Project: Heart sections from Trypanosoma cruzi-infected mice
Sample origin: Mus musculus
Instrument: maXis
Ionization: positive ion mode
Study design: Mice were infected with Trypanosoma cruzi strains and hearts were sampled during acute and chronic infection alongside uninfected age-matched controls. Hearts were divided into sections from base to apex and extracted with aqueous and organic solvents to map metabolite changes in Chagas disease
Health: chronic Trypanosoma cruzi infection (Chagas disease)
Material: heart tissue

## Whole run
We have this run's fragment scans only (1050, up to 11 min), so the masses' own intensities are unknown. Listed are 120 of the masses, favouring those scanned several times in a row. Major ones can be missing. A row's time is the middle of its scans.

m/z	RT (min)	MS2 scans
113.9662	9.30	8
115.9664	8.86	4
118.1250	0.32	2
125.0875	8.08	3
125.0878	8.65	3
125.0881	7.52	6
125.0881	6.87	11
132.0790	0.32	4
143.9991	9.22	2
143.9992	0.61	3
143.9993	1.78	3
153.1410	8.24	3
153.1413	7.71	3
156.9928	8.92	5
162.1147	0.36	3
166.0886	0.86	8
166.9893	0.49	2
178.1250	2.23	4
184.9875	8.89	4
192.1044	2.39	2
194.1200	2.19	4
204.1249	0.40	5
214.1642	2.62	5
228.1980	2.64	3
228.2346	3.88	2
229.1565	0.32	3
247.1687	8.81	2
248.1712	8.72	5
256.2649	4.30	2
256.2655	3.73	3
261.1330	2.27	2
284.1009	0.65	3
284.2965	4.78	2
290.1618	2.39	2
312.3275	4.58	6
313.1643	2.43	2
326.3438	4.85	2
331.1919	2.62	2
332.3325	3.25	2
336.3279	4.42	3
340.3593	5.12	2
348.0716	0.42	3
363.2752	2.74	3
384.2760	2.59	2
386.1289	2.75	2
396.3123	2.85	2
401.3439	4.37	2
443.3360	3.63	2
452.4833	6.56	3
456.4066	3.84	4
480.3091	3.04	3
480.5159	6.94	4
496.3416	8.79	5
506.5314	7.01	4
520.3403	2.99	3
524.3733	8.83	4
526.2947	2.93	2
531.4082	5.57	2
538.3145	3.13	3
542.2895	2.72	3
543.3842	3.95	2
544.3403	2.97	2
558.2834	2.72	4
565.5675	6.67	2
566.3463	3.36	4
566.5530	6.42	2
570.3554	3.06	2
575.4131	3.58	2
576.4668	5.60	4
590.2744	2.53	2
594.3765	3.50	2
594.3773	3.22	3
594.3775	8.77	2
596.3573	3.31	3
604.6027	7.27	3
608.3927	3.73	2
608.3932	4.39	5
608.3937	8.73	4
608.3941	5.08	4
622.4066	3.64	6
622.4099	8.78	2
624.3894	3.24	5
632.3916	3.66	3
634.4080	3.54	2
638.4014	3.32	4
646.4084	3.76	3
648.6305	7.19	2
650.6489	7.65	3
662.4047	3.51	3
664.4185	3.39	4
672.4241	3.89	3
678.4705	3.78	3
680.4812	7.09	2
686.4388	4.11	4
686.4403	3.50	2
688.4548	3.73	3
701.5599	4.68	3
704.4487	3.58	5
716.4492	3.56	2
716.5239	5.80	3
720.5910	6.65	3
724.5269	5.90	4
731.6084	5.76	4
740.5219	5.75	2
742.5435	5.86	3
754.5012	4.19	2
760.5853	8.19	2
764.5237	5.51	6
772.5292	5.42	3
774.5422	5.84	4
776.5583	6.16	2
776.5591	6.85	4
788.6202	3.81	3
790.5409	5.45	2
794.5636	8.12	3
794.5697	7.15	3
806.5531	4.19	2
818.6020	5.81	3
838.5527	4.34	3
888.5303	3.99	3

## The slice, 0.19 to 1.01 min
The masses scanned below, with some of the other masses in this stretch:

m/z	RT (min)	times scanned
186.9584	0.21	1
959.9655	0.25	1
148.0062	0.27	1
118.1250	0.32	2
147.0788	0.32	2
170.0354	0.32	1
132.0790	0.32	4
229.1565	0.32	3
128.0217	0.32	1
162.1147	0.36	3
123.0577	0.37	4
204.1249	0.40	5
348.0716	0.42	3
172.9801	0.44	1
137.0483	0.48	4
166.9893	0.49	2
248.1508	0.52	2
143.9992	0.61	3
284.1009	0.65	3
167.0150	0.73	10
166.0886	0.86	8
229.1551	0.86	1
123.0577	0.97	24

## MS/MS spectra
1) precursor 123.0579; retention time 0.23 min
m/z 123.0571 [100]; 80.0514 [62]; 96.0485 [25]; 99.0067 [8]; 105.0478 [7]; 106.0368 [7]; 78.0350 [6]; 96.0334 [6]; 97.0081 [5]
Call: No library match. No formula scored well. Mass differences fit H2O to 105.0478, HNCO to 80.0514. Small ions: 80.0514 C5H6N+.

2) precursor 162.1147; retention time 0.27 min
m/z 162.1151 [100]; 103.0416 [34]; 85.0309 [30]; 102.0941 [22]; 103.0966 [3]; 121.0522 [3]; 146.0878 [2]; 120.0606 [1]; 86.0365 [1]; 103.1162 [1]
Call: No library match. No formula scored well. Mass differences fit C3H9N to 103.0416, C2H4O2 to 102.0941.

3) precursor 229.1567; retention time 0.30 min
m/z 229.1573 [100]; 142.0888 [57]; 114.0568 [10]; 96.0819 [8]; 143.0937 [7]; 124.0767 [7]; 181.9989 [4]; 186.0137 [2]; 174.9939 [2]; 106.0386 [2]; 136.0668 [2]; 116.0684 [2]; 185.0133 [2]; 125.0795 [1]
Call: Ion formula probably C11H21N2O3+. This scan alone may not settle the call.

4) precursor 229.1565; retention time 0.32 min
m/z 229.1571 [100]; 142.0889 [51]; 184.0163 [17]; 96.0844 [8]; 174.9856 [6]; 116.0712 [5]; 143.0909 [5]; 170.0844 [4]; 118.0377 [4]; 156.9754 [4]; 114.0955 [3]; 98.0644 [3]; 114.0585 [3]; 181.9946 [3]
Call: The ion is C11H21N2O3+. This scan alone may not settle the call.

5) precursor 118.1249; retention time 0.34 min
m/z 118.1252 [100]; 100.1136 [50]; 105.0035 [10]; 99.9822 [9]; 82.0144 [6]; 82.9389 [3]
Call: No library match. No formula scored well. Mass differences fit H2O to 100.1136. Small ions: 100.1136 C6H14N+.

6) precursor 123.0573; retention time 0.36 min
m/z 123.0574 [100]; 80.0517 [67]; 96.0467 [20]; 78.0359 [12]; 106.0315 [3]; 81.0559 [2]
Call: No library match. No formula scored well. Mass differences fit HCN to 96.0467, HNCO to 80.0517, CH3NO to 78.0359.

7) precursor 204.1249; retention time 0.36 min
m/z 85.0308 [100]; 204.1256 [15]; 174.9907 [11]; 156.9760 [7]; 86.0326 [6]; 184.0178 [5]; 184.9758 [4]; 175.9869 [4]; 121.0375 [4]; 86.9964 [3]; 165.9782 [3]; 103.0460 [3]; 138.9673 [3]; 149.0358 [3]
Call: The ion is C9H18NO4+. This scan alone may not settle the call. Some main peaks are unassigned, so the spectrum may be mixed.

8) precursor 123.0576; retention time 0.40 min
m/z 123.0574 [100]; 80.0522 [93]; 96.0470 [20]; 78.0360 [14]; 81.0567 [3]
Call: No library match. No formula scored well. Mass differences fit HCN to 96.0470, HNCO to 80.0522, CH3NO to 78.0360.

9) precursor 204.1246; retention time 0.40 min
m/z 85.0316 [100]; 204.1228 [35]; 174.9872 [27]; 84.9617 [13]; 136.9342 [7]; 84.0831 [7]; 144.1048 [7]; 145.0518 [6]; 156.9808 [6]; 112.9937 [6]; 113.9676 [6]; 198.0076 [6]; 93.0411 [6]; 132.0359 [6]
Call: Ion formula probably C9H18NO4+. This scan alone may not settle the call. Some main peaks are unassigned, so the spectrum may be mixed.

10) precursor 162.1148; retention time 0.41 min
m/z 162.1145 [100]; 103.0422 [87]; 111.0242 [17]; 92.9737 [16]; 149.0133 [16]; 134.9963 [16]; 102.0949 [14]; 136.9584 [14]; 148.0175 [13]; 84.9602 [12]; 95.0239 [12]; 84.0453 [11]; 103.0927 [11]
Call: Ion formula probably C7H16NO3+. This scan alone may not settle the call. Some main peaks are unassigned, so the spectrum may be mixed.

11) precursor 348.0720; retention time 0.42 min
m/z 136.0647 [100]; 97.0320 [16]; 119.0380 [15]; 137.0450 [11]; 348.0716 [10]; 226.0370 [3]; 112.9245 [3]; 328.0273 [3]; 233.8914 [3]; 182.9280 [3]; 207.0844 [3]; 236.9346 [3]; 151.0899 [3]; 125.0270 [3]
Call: The ion is C10H15N5O7P+.

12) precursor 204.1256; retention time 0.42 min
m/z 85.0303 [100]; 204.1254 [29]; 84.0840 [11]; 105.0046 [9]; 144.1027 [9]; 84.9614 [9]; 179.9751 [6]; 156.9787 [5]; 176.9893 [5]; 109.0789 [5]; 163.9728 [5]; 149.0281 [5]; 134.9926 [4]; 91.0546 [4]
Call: The ion is C9H18NO4+. This scan alone may not settle the call. (p = 0.96).
Assigned peaks: 85.0303: C4H5O2+ (C5H13NO2 lost); 91.0546: C7H7+; 144.1027: C7H14NO2+ (C2H4O2 lost); 204.1254: C9H18NO4+ (precursor)

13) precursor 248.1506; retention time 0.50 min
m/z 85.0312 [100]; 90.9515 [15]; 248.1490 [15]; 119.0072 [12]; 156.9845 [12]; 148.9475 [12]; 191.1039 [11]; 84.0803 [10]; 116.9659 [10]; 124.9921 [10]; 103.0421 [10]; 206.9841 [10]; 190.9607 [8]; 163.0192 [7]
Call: The ion is C11H22NO5+. This scan alone may not settle the call. Some main peaks are unassigned, so the spectrum may be mixed.

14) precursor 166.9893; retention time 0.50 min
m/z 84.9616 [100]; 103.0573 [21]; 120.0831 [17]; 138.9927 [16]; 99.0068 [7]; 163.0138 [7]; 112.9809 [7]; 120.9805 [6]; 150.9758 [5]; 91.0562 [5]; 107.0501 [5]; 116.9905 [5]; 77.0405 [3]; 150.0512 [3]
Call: Likely inorganic or metal-containing ion. This scan alone may not settle the call. (p = 0.61)

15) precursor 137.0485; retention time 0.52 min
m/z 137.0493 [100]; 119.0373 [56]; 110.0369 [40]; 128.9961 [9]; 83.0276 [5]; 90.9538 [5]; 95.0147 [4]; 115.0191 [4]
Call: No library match. No formula scored well. Mass differences fit H2O to 119.0373, HCN to 110.0369.

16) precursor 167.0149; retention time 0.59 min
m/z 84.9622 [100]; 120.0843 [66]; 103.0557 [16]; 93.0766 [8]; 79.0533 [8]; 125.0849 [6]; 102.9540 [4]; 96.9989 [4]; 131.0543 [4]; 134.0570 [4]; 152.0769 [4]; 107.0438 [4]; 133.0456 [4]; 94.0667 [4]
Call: Probably not a sample metabolite as such: calcium adduct ion, CaC5H7N2O2+. This scan alone may not settle the call. (p = 0.67)

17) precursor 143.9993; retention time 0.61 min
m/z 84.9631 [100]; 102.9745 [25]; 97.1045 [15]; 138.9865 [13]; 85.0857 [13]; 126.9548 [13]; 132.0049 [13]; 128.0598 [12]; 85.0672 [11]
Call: Likely inorganic or metal-containing ion. This scan alone may not settle the call. (p = 0.66)

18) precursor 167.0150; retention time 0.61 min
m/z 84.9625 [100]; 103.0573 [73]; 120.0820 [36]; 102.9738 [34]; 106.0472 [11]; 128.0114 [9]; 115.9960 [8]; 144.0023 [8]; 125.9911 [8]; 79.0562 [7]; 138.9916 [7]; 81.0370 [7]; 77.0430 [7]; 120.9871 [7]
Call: Probably not a sample metabolite as such: calcium adduct ion, CaC5H7N2O2+. This scan alone may not settle the call. (p = 0.76)

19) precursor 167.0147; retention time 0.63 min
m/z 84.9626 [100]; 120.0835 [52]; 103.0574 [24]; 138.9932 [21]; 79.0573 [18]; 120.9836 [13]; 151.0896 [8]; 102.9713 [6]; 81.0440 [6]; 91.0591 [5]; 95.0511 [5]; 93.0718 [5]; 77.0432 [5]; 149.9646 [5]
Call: Probably not a sample metabolite as such: calcium adduct ion, CaC5H7N2O2+. This scan alone may not settle the call. (p = 0.78)

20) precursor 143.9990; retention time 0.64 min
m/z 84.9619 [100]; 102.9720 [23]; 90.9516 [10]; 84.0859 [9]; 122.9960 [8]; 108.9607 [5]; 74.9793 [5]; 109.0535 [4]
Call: Likely inorganic or metal-containing ion. This scan alone may not settle the call. (p = 0.72)

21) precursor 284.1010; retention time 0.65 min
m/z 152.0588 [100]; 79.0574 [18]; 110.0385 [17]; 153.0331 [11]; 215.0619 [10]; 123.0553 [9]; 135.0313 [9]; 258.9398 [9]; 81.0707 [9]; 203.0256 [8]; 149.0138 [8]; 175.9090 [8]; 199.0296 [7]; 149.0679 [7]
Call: Likely formula C10H13N5O5 ([M+H]+, ion C10H14N5O5+). (p = 0.89). Likely class: Purine nucleosides.
Assigned peaks: 81.0707: C6H9+; 123.0553: C6H7N2O+ (C4H7N3O4 lost); 135.0313: C5H3N4O+ (C5H11NO4 lost)
Ranked candidates for C10H13N5O5 [M+H]+: Guanosine, Nc1nc2c(ncn2C2OC(CO)C(O)C2O)c(=O)[nH]1 (0.23); Crotonoside, Nc1nc(O)nc2c1ncn2C1OC(CO)C(O)C1O (0.04); something else (0.73)

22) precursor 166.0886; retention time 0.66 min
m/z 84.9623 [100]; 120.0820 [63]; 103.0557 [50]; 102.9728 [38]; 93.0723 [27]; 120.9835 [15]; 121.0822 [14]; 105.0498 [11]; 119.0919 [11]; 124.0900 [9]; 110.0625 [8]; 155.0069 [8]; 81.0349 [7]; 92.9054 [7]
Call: Ion formula probably C9H12NO2+. This scan alone may not settle the call. Some main peaks are unassigned, so the spectrum may be mixed.

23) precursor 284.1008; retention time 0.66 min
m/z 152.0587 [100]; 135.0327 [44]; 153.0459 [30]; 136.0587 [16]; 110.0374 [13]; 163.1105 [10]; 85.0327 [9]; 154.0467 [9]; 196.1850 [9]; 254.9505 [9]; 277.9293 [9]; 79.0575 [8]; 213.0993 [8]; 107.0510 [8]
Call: Tentatively Guanosine, Nc1nc2c(ncn2C2OC(CO)C(O)C2O)c(=O)[nH]1 (C10H13N5O5, [M+H]+). (p = 0.69).
Assigned peaks: 107.0510: C7H7O+ (C3H7N5O4 lost); 213.0993: C8H13N4O3+ (C2HNO2 lost)
Ranked candidates for C10H13N5O5 [M+H]+: Guanosine, Nc1nc2c(ncn2C2OC(CO)C(O)C2O)c(=O)[nH]1 (0.69); something else (0.31)

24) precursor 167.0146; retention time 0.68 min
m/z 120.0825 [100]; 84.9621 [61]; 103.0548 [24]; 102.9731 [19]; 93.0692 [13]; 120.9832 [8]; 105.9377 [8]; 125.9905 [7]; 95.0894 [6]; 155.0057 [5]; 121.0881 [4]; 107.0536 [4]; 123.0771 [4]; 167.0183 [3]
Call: Probably not a sample metabolite as such: calcium adduct ion, CaC5H7N2O2+. This scan alone may not settle the call. (p = 0.81)

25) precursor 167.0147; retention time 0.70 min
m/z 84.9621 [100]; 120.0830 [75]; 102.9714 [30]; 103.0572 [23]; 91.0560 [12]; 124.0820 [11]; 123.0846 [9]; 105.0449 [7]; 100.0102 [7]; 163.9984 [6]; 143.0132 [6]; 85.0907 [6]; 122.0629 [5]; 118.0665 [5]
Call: Likely inorganic or metal-containing ion. This scan alone may not settle the call. (p = 0.63)

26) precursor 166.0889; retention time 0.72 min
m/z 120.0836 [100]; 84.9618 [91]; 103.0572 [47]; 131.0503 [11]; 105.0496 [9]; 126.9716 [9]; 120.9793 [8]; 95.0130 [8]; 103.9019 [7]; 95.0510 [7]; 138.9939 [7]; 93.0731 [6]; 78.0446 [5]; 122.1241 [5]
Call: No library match. No formula scored well. Mass differences fit H2O + NH3 to 131.0503, CH2O2 to 120.0836. Small ions: 95.0510 C6H7O+.

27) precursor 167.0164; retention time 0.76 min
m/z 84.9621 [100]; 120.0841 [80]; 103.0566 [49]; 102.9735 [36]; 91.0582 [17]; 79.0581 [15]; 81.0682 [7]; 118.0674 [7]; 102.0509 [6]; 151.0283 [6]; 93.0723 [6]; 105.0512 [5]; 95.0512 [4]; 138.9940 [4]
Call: Likely inorganic or metal-containing ion. This scan alone may not settle the call. (p = 0.70)

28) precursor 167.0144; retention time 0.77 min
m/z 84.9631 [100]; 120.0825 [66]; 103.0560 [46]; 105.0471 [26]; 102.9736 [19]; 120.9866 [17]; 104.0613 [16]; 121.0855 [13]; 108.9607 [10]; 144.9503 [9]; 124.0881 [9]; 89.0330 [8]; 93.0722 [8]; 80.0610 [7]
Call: Probably not a sample metabolite as such: calcium adduct ion, CaC5H7N2O2+. This scan alone may not settle the call. (p = 0.75)

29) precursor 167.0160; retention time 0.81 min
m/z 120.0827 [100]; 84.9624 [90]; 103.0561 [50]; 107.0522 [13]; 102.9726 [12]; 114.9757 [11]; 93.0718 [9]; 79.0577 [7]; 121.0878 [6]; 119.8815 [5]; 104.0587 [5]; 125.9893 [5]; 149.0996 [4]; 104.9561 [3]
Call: Likely inorganic or metal-containing ion. This scan alone may not settle the call. (p = 0.74)

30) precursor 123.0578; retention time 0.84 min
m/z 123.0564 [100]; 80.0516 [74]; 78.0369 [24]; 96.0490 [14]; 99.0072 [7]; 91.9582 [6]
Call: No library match. No formula scored well. Mass differences fit HNCO to 80.0516, CH3NO to 78.0369.

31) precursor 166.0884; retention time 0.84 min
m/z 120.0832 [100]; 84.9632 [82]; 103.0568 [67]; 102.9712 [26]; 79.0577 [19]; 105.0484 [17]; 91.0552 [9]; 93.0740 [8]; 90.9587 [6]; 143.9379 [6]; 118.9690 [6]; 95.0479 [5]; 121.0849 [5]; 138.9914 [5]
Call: The ion is C9H12NO2+. This scan alone may not settle the call. Some main peaks are unassigned, so the spectrum may be mixed.

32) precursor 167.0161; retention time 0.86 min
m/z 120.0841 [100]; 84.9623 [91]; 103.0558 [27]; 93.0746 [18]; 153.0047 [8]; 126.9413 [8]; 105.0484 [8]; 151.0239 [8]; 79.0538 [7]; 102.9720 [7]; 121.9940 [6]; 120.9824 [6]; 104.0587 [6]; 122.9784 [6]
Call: Likely inorganic or metal-containing ion. This scan alone may not settle the call. (p = 0.77)

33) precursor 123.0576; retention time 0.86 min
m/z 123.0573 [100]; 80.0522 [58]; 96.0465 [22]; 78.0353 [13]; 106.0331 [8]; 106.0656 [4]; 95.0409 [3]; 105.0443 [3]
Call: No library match. No formula scored well. Mass differences fit HCN to 96.0465, HNCO to 80.0522, CH3NO to 78.0353.

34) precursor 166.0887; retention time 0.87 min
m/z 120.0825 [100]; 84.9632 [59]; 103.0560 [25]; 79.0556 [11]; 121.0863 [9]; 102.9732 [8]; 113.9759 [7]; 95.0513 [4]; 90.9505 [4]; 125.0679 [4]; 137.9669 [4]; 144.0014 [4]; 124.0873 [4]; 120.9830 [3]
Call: [M+H]+ of C9H11NO2, probably Phenylalanine, NC(Cc1ccccc1)C(=O)O. (p = 0.81).
Assigned peaks: 79.0556: C6H7+ (*c1ccccc1); 103.0560: C8H7+ (CH5NO2 lost); 120.0825: C8H10N+ phenylalanine immonium
Ranked candidates for C9H11NO2 [M+H]+: Phenylalanine, NC(Cc1ccccc1)C(=O)O (0.81); something else (0.19)

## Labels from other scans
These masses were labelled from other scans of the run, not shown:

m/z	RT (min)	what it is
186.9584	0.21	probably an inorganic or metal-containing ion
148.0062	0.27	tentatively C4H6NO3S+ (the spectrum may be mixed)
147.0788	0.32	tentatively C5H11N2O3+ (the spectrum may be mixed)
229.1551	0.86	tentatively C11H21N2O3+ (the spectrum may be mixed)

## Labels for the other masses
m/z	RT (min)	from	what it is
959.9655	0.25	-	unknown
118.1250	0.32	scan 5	unknown
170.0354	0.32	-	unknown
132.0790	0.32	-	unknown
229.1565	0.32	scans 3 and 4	tentatively C11H21N2O3+
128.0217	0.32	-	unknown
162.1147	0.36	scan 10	tentatively C7H16NO3+ (the spectrum may be mixed)
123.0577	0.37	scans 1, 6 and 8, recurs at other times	unknown (perhaps background, or a peak's tail)
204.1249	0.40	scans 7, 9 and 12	probably C9H18NO4+ (the spectrum may be mixed)
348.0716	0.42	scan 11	probably C10H15N5O7P+
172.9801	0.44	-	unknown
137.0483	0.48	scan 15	unknown
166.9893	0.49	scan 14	probably an inorganic or metal-containing ion
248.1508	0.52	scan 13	probably C11H22NO5+ (the spectrum may be mixed)
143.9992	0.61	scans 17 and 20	probably an inorganic or metal-containing ion
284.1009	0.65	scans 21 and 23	tentatively Guanosine, C10H13N5O5 [M+H]+
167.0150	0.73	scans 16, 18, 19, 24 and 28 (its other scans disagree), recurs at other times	probably a calcium adduct ion (perhaps background, or a peak's tail)
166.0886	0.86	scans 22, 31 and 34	likely Phenylalanine, C9H11NO2 [M+H]+
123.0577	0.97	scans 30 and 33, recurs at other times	unknown (perhaps background, or a peak's tail)